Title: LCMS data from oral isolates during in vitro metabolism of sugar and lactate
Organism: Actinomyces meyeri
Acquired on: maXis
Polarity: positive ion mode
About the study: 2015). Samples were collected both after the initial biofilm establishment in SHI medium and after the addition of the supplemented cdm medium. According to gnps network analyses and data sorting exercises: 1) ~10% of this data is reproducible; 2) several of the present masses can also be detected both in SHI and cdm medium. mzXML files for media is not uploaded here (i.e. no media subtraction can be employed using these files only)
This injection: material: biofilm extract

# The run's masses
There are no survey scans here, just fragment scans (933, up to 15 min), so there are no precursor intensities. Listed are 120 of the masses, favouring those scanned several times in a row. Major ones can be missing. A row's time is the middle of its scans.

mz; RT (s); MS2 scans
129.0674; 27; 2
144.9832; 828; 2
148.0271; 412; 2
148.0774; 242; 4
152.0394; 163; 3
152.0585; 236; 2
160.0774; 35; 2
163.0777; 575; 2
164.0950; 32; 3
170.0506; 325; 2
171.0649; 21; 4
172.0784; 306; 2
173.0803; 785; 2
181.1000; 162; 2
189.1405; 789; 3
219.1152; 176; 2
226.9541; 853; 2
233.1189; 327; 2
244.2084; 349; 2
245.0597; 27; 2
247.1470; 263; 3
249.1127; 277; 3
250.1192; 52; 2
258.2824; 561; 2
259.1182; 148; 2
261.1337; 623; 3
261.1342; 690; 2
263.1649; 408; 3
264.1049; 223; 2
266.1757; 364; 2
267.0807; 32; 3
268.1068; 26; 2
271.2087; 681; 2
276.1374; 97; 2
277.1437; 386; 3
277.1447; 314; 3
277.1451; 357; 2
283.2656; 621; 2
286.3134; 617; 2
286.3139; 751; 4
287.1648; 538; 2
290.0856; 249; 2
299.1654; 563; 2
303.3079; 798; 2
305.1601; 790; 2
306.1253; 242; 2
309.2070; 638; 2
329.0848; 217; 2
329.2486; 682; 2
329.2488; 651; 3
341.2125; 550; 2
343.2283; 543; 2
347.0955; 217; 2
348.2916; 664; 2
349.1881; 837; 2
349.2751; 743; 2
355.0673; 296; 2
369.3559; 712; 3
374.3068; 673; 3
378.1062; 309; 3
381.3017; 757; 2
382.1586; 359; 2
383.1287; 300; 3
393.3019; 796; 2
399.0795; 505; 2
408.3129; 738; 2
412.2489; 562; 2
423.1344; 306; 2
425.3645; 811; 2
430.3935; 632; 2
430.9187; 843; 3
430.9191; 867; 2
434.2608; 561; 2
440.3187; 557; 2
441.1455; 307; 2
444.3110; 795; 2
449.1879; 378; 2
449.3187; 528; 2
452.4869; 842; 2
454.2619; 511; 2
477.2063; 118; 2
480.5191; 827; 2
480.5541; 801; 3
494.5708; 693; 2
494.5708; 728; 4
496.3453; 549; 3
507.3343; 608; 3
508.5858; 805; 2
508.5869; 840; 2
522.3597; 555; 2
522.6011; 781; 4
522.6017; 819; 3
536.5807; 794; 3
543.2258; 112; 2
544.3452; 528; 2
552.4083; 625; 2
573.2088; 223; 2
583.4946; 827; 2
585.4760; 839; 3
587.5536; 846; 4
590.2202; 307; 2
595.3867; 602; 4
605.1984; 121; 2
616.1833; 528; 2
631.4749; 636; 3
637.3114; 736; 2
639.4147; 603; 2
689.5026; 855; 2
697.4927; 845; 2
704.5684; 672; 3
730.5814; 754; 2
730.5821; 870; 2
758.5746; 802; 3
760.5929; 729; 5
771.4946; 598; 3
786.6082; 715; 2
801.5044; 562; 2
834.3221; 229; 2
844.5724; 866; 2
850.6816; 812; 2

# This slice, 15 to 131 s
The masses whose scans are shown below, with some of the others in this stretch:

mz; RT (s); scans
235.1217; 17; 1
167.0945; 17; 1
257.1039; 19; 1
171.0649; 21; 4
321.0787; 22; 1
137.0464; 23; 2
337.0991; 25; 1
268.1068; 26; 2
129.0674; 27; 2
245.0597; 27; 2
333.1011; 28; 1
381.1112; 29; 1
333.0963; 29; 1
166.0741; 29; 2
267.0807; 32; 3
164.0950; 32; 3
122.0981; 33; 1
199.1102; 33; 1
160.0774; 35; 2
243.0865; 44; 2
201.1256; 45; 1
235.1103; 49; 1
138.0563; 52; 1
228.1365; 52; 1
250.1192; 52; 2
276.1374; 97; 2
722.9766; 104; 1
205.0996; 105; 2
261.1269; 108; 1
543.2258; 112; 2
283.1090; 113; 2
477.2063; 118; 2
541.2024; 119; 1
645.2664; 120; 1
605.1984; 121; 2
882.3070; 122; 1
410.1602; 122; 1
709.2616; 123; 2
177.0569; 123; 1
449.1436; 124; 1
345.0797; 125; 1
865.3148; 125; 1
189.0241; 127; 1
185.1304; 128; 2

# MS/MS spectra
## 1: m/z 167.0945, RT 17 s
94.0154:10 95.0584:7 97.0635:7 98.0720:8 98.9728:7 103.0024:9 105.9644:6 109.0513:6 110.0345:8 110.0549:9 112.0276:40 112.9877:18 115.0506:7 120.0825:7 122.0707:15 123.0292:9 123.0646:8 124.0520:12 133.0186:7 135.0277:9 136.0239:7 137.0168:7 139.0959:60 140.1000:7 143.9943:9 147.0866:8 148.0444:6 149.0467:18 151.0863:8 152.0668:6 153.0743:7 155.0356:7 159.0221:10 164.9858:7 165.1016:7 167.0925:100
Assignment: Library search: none. No formula scored well. Precursor loses HF to 147.0866, CH3NO to 122.0707.

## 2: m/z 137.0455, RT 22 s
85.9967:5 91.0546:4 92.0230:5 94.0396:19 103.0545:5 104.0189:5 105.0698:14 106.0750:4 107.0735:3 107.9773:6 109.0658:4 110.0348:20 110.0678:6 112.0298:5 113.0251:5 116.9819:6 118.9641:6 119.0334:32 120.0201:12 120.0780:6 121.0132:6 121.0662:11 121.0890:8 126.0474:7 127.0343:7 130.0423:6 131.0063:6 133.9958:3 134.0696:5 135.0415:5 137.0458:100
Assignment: C5H5N4O+; most likely C5H4N4O as [M+H]+. No structure assigned.

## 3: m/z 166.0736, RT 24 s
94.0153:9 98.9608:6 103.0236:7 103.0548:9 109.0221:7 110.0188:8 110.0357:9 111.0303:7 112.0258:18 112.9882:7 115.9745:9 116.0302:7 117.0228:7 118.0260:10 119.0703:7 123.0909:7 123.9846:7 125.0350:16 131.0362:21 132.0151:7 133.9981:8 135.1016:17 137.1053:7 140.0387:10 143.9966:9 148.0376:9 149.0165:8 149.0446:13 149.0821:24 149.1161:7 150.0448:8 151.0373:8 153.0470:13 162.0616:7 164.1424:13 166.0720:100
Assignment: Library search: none. No formula scored well. Precursor loses H2O + NH3 to 131.0362.

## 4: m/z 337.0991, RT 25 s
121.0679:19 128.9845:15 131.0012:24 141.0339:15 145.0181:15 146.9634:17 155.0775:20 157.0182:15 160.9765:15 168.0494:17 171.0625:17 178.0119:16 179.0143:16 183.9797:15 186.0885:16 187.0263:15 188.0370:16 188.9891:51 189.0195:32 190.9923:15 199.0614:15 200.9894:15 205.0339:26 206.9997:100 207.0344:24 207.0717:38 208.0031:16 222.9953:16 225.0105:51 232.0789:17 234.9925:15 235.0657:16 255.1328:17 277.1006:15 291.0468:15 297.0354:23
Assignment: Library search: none. Tentative formulas, best first: C14H17N4O4S+, score 0.15.

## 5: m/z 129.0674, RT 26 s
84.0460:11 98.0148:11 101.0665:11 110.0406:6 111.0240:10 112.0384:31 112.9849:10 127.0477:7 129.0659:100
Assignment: Tentative composition C5H9N2O2+.

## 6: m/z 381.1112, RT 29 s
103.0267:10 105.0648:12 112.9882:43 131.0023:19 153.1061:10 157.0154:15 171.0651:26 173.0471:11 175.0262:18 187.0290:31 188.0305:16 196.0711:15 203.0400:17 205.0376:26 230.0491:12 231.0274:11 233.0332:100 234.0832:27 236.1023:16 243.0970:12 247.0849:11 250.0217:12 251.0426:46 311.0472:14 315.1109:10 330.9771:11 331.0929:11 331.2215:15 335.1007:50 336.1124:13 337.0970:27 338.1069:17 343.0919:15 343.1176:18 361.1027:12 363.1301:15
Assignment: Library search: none. No formula scored well. Precursor loses HF to 361.1027, CH2O2 to 335.1007.

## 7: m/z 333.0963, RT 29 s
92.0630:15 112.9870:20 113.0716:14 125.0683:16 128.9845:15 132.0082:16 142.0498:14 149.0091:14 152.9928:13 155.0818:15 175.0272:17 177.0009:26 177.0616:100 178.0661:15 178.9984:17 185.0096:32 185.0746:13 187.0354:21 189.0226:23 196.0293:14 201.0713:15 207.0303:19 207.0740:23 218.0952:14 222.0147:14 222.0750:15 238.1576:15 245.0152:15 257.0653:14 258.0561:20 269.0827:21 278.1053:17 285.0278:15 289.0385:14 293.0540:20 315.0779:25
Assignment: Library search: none. No formula scored well. Precursor loses C6H10O4 to 187.0354. Fragments with one fitting formula: 113.0716 C5H9N2O+.

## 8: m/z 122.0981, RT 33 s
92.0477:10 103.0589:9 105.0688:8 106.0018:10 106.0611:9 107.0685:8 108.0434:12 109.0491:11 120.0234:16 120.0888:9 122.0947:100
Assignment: Tentative composition C8H12N+. This scan alone may not settle the call.

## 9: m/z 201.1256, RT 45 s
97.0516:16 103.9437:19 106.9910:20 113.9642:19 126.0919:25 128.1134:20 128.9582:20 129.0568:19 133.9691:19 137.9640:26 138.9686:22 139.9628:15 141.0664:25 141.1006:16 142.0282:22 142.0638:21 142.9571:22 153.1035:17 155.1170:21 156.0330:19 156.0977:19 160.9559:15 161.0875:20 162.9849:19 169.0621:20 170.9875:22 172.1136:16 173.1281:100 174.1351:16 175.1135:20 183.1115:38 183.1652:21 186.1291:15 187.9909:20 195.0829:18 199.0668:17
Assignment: Tentative composition C9H17N2O3+. This scan alone may not settle the call.

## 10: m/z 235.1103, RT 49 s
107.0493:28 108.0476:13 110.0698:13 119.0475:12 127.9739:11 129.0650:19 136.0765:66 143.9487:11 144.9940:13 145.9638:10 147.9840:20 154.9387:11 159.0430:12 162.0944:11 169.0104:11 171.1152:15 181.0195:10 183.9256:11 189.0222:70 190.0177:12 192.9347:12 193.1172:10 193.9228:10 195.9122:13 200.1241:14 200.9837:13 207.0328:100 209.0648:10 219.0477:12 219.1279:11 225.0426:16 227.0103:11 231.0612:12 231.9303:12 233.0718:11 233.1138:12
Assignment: Tentative composition C12H15N2O3+. This scan alone may not settle the call. Some main peaks are unassigned, so the spectrum may be mixed.

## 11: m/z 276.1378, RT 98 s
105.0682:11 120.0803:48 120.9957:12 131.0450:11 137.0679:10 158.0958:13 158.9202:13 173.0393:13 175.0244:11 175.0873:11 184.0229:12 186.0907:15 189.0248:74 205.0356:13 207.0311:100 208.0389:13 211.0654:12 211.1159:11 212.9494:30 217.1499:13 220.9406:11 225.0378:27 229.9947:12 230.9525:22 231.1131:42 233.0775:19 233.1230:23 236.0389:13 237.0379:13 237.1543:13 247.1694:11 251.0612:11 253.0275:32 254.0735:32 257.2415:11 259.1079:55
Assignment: Composition C14H18N3O3+; not identified further. This scan alone may not settle the call. Some main peaks are unassigned, so the spectrum may be mixed.

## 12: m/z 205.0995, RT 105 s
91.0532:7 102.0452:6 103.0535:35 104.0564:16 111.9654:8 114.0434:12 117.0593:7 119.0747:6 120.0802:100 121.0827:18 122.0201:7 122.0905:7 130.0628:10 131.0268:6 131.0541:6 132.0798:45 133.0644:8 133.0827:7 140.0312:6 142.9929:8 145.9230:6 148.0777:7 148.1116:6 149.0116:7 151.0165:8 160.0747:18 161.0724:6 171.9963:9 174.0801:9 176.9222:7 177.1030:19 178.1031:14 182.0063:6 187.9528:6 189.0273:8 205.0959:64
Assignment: C11H13N2O2+; most likely C11H12N2O2 as [M+H]+. No structure assigned. Estimated probability 0.81.
Peak assignments:
91.0532 C7H7+
103.0535 C8H7+
120.0802 C8H10N+
132.0798 C9H10N+
133.0644 C9H9O+
160.0747 C10H10NO+
161.0724 C9H9N2O+
177.1030 C10H13N2O+
205.0959 C11H13N2O2+ (precursor)

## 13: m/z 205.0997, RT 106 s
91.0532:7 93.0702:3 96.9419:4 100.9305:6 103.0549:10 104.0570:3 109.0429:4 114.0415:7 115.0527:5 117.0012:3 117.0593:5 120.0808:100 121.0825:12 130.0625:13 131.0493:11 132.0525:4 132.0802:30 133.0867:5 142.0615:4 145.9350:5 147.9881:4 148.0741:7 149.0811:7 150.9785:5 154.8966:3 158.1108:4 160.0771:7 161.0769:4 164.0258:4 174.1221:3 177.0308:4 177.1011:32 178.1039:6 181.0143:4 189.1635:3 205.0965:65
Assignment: Tentatively O=C1CNC(=O)C(Cc2ccccc2)N1 or a related isomer (C11H12N2O2, [M+H]+). Estimated probability 0.53. Likely class: Carboxylic acids and derivatives.
Peak assignments:
91.0532 C7H7+
103.0549 C8H7+
115.0527 C9H7+
120.0808 C8H10N+
131.0493 C9H7O+
132.0802 C9H10N+
148.0741 C9H10NO+
160.0771 C10H10NO+
177.1011 C10H13N2O+
205.0965 C11H13N2O2+ (precursor)

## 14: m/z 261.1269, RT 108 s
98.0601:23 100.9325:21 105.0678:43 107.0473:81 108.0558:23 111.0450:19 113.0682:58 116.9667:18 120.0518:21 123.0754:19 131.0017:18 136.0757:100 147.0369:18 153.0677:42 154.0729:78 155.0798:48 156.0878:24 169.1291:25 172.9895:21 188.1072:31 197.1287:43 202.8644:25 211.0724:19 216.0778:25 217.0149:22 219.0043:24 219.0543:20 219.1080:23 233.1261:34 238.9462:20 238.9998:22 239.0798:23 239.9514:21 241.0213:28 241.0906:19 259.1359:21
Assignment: Tentatively cyclo(tyrosyl-prolyl), O=C1NC(Cc2ccc(O)cc2)C(=O)N2CCCC12 or a related isomer (C14H16N2O3, [M+H]+). Estimated probability 0.55.
Peak assignments:
98.0601 C5H8NO+
105.0678 C8H9+
107.0473 C7H7O+
111.0450 C6H7O2+
123.0754 C3H11N2O3+
136.0757 C8H10NO+
153.0677 C12H9+
155.0798 C7H11N2O2+
188.1072 C12H14NO+
233.1261 C13H17N2O2+
Structure candidates for C14H16N2O3 [M+H]+, most likely first:
0.39 cyclo(tyrosyl-prolyl), O=C1NC(Cc2ccc(O)cc2)C(=O)N2CCCC12
0.61 something else

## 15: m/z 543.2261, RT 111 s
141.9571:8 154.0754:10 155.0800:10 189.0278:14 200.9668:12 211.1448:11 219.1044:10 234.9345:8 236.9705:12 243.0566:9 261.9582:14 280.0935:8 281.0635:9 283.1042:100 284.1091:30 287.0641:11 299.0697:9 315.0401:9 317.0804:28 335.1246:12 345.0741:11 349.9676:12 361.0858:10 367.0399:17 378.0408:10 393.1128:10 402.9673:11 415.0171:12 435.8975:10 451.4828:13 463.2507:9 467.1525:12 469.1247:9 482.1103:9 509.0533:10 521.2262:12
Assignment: Appears at about the same time as scan 14, and together they fit one molecule, C14H16N2O3, as [M+H]+ there and [2M+Na]+ here. That would make the ion C28H32N4NaO6+.
Peak assignments:
219.1044 C5H16N4NaO4+
467.1525 C26H24N2NaO5+

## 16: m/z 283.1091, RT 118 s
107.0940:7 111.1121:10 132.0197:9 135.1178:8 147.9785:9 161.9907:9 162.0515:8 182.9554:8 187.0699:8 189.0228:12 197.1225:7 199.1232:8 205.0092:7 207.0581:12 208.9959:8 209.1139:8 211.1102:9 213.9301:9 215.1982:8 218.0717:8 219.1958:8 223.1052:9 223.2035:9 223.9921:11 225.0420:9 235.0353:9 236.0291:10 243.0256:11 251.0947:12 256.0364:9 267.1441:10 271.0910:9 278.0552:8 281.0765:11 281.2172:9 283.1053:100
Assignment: Tentative composition C14H16N2NaO3+. Another ion of the same compound would help confirm this.

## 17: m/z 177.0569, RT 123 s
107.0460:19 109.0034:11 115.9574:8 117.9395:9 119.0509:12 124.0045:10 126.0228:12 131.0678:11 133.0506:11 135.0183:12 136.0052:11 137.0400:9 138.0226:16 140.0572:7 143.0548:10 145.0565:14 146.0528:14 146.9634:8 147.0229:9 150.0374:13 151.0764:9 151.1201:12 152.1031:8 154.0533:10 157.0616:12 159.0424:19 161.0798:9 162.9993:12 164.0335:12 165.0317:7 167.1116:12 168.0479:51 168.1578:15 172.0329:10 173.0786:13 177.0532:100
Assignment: Tentative composition C10H9O3+. This scan alone may not settle the call. Some main peaks are unassigned, so the spectrum may be mixed.

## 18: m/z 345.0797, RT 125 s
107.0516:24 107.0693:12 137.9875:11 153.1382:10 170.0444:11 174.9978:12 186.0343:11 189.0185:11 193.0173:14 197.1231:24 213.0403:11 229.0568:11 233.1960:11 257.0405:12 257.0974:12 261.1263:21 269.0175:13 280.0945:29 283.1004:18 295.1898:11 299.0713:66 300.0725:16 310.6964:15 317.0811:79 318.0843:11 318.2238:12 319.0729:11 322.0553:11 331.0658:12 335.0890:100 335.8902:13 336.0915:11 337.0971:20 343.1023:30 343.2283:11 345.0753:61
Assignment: Tentative composition C21H13O5+. Another ion of the same compound would help confirm this. Some main peaks are unassigned, so the spectrum may be mixed.

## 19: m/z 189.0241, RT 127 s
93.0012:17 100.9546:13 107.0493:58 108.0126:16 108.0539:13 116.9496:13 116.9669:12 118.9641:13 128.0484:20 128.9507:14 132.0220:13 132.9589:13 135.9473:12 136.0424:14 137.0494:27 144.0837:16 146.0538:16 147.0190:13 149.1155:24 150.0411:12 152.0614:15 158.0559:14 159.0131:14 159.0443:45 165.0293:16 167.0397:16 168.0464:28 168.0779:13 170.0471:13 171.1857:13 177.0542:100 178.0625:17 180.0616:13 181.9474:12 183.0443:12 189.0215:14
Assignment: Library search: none. No formula scored well. Precursor loses CH2O to 159.0131, C4H8 to 132.9589.

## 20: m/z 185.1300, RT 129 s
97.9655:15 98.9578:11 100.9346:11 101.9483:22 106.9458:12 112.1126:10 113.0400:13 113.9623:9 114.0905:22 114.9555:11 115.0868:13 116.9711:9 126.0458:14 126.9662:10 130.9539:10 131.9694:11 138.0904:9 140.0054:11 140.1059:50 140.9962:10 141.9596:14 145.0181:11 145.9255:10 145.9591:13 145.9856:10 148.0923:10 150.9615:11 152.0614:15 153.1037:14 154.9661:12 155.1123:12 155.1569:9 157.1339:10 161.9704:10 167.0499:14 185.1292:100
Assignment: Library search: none. No formula scored well. Precursor loses CO to 157.1339, CH4O to 153.1037. Fragments with one fitting formula: 153.1037 C8H13N2O+, 115.0868 C5H11N2O+, 112.1126 C7H14N+.

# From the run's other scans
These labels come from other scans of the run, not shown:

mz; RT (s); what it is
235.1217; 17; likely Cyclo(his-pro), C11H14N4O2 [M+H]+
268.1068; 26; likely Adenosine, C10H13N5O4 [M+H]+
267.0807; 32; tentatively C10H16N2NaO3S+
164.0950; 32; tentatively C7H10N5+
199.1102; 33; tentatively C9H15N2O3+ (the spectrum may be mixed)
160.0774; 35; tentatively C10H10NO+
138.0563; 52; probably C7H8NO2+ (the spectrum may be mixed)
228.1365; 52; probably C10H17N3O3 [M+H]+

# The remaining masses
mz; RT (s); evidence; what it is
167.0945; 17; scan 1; unknown
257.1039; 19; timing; probably [M+Na]+ of the molecule that gives 235.1217 (likely Cyclo(his-pro))
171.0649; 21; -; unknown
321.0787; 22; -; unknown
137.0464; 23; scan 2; probably C5H4N4O [M+H]+
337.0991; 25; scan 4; unknown
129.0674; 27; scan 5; tentatively C5H9N2O2+
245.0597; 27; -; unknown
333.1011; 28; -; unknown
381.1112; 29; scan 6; unknown
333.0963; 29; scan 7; unknown
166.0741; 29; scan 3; unknown
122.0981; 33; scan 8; tentatively C8H12N+
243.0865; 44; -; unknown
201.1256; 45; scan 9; tentatively C9H17N2O3+
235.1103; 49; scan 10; tentatively C12H15N2O3+ (the spectrum may be mixed)
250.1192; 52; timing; probably [M+Na]+ of the molecule that gives 228.1365 (C10H17N3O3)
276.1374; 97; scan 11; probably C14H18N3O3+ (the spectrum may be mixed)
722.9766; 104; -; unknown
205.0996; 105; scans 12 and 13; tentatively O=C1CNC(=O)C(Cc2ccccc2)N1 or an isomer, C11H12N2O2 [M+H]+
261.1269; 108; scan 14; tentatively cyclo(tyrosyl-prolyl) or an isomer, C14H16N2O3 [M+H]+
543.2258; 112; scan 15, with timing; probably [2M+Na]+ of the molecule that gives 261.1269 (tentatively cyclo(tyrosyl-prolyl) or an isomer)
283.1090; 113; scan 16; tentatively C14H16N2NaO3+
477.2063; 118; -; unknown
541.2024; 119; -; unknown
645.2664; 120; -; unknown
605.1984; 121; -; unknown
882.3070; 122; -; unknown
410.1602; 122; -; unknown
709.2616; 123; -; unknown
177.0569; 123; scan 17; tentatively C10H9O3+ (the spectrum may be mixed)
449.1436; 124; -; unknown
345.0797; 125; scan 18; tentatively C21H13O5+ (the spectrum may be mixed)
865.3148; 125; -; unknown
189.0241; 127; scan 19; unknown
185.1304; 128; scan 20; unknown

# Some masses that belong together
- At 17 s, 2 masses probably come from one molecule, likely Cyclo(his-pro) (C11H14N4O2): 235.1217 [M+H]+ and 257.1039 [M+Na]+.
- At 52 s, 2 masses probably come from one molecule, C10H17N3O3: 228.1365 [M+H]+ and 250.1192 [M+Na]+.
- At 108 s, 2 masses probably come from one molecule, tentatively cyclo(tyrosyl-prolyl) or an isomer (C14H16N2O3): 261.1269 [M+H]+ and 543.2258 [2M+Na]+.